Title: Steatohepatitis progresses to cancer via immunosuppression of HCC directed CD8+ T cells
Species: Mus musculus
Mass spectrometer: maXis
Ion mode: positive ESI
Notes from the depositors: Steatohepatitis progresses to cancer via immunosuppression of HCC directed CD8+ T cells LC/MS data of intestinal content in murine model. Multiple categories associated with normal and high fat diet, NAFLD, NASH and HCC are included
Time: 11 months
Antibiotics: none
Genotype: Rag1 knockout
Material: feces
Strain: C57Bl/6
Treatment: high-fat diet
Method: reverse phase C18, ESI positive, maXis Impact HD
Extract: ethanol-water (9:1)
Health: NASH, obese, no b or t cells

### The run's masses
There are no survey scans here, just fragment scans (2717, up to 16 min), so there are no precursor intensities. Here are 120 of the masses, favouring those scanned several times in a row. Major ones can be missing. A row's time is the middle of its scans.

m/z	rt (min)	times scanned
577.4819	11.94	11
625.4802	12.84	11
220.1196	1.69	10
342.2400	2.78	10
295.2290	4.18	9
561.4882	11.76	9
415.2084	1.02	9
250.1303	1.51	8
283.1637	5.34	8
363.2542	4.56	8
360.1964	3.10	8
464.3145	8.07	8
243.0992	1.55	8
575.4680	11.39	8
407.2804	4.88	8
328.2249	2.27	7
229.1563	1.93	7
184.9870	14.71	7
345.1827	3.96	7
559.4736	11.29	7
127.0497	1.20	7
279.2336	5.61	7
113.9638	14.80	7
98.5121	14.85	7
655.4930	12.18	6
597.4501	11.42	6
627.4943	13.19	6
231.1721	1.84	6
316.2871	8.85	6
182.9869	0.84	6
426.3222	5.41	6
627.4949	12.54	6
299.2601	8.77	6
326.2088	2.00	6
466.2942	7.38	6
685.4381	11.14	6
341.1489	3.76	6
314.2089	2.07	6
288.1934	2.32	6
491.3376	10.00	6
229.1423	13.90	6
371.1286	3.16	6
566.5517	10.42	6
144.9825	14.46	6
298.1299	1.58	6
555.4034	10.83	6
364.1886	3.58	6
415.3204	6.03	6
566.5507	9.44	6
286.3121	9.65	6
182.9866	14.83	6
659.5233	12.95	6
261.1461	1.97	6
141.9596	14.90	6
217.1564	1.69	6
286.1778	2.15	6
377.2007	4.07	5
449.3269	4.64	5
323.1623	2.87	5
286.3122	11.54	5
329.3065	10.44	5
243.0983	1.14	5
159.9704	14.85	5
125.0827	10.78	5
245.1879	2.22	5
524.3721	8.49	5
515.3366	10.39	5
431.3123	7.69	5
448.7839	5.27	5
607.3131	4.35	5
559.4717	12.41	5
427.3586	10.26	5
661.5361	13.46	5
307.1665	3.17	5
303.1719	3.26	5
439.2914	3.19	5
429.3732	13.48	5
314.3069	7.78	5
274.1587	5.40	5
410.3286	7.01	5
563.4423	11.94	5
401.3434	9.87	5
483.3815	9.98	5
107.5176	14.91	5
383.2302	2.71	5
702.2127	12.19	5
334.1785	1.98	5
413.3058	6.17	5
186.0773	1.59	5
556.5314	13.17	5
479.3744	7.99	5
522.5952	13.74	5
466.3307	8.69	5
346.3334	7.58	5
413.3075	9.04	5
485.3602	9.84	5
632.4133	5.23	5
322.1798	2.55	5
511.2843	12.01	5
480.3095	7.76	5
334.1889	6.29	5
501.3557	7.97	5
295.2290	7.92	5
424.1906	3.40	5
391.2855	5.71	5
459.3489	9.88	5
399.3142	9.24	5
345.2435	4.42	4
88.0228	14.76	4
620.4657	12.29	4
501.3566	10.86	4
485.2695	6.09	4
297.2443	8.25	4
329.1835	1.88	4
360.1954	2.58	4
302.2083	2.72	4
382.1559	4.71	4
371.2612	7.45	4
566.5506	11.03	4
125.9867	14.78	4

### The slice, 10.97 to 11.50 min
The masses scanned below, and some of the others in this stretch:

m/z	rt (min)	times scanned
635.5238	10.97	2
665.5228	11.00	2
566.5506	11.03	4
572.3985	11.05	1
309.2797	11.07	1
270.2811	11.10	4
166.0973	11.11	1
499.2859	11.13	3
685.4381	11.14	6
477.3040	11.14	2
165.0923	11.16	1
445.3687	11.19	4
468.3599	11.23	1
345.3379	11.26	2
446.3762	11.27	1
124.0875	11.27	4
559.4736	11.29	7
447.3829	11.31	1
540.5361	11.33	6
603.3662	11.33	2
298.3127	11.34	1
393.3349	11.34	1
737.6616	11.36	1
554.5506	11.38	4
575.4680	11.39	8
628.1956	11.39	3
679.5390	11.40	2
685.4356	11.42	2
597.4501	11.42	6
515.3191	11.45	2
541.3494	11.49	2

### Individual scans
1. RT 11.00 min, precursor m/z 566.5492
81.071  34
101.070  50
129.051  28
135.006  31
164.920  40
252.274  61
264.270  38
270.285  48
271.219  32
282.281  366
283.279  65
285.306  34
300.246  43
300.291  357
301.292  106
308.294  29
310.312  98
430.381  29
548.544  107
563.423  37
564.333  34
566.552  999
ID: Composition C36H72NO3+; not identified further.
Assigned peaks: 81.071: C6H9+; 264.270: C18H34N+; 282.281: C18H36NO+; 300.291: C18H38NO2+; 308.294: C20H38NO+; 310.312: C20H40NO+; 548.544: C36H70NO2+ (H2O lost); 566.552: C36H72NO3+ precursor

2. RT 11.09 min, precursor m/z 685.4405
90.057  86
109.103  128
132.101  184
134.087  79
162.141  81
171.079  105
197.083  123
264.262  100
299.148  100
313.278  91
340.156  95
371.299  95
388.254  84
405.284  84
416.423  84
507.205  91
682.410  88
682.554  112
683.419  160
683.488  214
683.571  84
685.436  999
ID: Best ion formula, uncertain: C42H63NaO4P+. This ion alone may not settle the call.

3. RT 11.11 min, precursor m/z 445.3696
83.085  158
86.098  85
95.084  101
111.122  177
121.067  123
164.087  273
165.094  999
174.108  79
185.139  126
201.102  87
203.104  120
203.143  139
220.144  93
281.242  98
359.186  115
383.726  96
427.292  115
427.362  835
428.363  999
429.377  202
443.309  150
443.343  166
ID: Best ion formula, uncertain: C29H49O3+. Some main peaks are unassigned, so the spectrum may be mixed.

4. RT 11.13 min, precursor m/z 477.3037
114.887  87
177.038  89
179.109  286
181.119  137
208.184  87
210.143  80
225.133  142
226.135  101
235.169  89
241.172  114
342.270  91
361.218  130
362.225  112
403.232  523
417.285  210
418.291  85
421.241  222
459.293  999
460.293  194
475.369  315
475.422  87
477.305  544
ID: Neutral losses: H2O to 459.293, C4H8 to 421.241, C2H4O2 to 417.285.

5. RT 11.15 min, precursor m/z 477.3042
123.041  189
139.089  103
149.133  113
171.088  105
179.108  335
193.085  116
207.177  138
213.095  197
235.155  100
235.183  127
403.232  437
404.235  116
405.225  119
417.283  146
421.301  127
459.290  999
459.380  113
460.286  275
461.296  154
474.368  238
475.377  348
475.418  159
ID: Neutral losses: H2O to 459.290, C2H4O2 to 417.283. Fragments with one fitting formula: 149.133 C11H17+.

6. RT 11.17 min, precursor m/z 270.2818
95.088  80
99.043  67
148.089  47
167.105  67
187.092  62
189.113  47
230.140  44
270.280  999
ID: Composition C17H36NO+; not identified further. A better scan would help confirm this.

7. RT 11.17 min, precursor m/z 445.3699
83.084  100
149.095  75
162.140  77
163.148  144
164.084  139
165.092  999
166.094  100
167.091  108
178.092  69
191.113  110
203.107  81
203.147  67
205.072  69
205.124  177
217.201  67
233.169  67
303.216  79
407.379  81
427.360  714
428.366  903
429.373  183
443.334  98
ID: Ion C29H49O3+, likely [M+H]+ of C29H48O3; structure open. Class: Prenol lipids.
Chance of each structure for C29H48O3 [M+H]+: Cc1c(C)c2c(c(C)c1O)CC(=O)C(C)(CCCC(C)CCCC(C)CCCC(C)C)O2 (4%); Cc1c(C)c2c(c(C)c1O)CCC(C)(CCCC(C)CCCC(C)CCCC(C)C=O)O2 (in silico) (3%); Cc1c(C)c2c(c(C)c1O)CCC(C)(CCCC(C)CCCC(C)CCCC1(C)CO1)O2 (in silico) (3%); something else (90%)
Assigned peaks: 83.084: C6H11+; 149.095: C10H13O+; 163.148: C12H19+; 165.092: C10H13O2+; 203.107: C13H15O2+; 205.124: C13H17O2+; 427.360: C29H47O2+ (H2O lost)

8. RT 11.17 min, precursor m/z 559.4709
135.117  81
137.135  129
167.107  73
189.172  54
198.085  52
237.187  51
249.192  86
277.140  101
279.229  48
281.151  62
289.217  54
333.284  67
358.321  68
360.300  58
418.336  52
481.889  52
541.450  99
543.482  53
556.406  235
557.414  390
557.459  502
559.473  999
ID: Best ion formula, uncertain: C36H63O4+. A better scan would help confirm this.

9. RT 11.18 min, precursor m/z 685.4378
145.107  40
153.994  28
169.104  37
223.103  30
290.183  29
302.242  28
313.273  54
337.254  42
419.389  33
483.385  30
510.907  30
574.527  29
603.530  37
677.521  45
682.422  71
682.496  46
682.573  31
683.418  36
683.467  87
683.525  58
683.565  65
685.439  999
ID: Composition C42H63NaO4P+; not identified further. This ion alone may not settle the call.

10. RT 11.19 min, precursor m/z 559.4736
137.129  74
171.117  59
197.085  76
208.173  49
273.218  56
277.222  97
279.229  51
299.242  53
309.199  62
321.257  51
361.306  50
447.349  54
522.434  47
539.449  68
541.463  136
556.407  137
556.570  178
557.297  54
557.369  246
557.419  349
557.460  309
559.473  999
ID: Best ion formula, uncertain: C36H63O4+. A better scan would help confirm this.

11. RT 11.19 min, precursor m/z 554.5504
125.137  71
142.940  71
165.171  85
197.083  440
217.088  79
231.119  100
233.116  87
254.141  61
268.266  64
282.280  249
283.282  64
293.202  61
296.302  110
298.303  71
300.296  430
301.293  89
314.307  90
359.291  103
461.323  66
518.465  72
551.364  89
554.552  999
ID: Best ion formula, uncertain: C35H72NO3+. A better scan would help confirm this.

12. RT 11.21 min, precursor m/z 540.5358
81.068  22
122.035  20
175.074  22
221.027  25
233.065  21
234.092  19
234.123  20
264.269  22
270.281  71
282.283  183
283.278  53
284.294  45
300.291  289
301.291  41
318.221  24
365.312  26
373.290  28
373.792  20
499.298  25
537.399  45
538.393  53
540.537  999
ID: Best ion formula, uncertain: C34H70NO3+. A better scan would help confirm this.
Assigned peaks: 264.269: C18H34N+; 270.281: C17H36NO+; 284.294: C18H38NO+; 300.291: C18H38NO2+; 540.537: C34H70NO3+ precursor

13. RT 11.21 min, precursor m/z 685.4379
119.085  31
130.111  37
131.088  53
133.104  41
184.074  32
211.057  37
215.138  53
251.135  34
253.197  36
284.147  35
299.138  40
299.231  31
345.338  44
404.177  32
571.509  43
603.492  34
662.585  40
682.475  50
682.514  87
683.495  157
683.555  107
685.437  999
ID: Composition C42H63NaO4P+; not identified further. This ion alone may not settle the call.

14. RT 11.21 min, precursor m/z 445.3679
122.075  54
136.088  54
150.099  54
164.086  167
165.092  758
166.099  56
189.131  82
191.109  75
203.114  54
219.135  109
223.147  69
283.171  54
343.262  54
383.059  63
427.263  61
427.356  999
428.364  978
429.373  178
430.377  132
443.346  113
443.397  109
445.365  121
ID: Ion C29H49O3+, likely [M+H]+ of C29H48O3; structure open. Class: Prenol lipids.
Chance of each structure for C29H48O3 [M+H]+: Cc1c(C)c2c(c(C)c1O)CC(=O)C(C)(CCCC(C)CCCC(C)CCCC(C)C)O2 (4%); Cc1c(C)c2c(c(C)c1O)CCC(C)(CCCC(C)CCCC(C)CCCC(C)C=O)O2 (in silico) (3%); Cc1c(C)c2c(c(C)c1O)CCC(C)(CCCC(C)CCCC(C)CCCC1(C)CO1)O2 (in silico) (3%); something else (90%)
Assigned peaks: 165.092: C10H13O2+; 191.109: C12H15O2+; 223.147: C17H19+; 343.262: C23H35O2+; 427.356: C29H47O2+ (H2O lost); 445.365: C29H49O3+ precursor

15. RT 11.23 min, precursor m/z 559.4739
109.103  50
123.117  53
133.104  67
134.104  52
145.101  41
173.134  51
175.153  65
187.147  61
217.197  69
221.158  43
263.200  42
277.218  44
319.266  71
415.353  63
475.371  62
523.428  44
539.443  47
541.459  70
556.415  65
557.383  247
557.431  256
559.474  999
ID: Best ion formula, uncertain: C36H63O4+. A better scan would help confirm this.

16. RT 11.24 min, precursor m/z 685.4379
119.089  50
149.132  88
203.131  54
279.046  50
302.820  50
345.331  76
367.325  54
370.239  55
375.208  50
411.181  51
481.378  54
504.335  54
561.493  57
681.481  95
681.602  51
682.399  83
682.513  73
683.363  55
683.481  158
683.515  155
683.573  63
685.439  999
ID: Composition C42H63NaO4P+; not identified further. This ion alone may not settle the call.

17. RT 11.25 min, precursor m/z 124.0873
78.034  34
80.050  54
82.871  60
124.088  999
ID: Ion C6H10N3+, likely [M+H]+ of C6H9N3; structure open.
Chance of each structure for C6H9N3 [M+H]+: 4-methylpyridine-2,3-diamine, Cc1ccnc(N)c1N (37%); 3-methylpyridine-2,4-diamine, Cc1c(N)ccnc1N (3%); something else (60%)
Assigned peaks: 78.034: C5H4N+ (CH6N2 lost); 80.050: C5H6N+ (CH4N2 lost); 124.088: C6H10N3+ precursor

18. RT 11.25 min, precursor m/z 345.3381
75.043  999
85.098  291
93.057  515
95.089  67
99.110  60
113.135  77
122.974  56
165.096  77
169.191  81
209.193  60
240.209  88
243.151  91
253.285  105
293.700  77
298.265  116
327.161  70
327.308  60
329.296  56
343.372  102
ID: Composition C21H45O3+; not identified further. A better scan would help confirm this.

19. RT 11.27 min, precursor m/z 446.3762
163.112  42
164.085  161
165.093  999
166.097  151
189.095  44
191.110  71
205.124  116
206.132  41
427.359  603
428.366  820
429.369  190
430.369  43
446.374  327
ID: Tentative formulas, best first: C27H48N3O2+, score 0.28. Neutral losses: H2O to 428.366.

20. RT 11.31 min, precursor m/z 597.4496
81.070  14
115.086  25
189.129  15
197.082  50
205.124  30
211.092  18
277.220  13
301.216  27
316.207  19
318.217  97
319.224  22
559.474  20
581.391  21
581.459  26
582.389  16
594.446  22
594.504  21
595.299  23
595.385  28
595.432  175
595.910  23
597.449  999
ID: Best ion formula, uncertain: C38H61O5+. A better scan would help confirm this.

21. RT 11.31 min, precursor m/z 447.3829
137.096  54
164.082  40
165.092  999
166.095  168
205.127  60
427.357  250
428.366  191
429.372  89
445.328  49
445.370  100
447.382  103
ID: Composition C29H51O3+; not identified further. Class: Prenol lipids.
Assigned peaks: 137.096: C9H13O+; 165.092: C10H13O2+; 447.382: C29H51O3+ precursor

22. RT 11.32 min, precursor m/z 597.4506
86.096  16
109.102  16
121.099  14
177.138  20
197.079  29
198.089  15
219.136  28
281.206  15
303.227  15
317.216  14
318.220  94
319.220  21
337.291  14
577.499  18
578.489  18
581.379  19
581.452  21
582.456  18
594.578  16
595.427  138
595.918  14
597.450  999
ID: Fragments with one fitting formula: 109.102 C8H13+, 86.096 C5H12N+.

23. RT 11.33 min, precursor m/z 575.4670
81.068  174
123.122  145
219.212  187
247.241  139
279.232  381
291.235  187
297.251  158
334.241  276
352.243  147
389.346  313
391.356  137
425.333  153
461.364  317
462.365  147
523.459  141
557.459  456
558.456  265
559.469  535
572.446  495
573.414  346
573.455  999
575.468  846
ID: Best ion formula, uncertain: C36H63O5+. A better scan would help confirm this.

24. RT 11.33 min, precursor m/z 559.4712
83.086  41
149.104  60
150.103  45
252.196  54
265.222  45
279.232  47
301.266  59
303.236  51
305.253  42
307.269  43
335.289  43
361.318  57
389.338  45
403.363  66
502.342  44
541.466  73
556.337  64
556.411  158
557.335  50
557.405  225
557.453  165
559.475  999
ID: Best ion formula, uncertain: C36H63O4+. A better scan would help confirm this.

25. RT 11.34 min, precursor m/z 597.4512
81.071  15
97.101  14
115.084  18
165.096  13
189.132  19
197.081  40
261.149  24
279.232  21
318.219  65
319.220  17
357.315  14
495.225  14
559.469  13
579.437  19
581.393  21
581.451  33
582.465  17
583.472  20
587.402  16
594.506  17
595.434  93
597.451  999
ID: Best ion formula, uncertain: C38H61O5+. A better scan would help confirm this.

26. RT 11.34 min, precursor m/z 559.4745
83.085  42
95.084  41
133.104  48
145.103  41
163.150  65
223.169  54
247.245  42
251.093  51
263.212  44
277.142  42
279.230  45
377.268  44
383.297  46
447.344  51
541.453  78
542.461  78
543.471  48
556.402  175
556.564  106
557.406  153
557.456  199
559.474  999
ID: Best ion formula, uncertain: C36H63O4+. A better scan would help confirm this.

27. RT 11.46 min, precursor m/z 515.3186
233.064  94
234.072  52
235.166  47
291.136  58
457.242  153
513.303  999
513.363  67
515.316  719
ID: Not annotated.

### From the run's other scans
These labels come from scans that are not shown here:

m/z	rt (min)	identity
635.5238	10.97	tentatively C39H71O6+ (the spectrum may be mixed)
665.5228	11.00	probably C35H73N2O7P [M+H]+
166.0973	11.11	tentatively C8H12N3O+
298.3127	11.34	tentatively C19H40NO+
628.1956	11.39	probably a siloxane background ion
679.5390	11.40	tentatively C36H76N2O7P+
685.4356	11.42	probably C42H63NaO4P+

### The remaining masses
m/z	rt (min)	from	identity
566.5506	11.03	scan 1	C36H72NO3+
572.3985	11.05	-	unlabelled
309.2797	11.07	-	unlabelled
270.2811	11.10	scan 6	probably C17H36NO+
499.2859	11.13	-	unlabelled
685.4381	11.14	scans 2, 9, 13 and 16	tentatively C42H63NaO4P+
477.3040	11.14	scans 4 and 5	unlabelled
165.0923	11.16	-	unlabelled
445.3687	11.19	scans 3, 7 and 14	probably C29H48O3 [M+H]+
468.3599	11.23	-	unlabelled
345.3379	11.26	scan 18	probably C21H45O3+
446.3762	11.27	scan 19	unlabelled
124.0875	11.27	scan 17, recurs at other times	probably C6H9N3 [M+H]+ (perhaps background, or a peak's tail)
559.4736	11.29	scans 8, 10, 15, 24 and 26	tentatively C36H63O4+
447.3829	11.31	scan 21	C29H51O3+
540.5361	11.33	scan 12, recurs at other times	tentatively C34H70NO3+ (perhaps background, or a peak's tail)
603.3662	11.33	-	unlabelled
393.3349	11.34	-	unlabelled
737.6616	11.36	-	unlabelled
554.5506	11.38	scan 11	tentatively C35H72NO3+
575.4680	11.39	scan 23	tentatively C36H63O5+
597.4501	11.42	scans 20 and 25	tentatively C38H61O5+
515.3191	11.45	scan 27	unlabelled
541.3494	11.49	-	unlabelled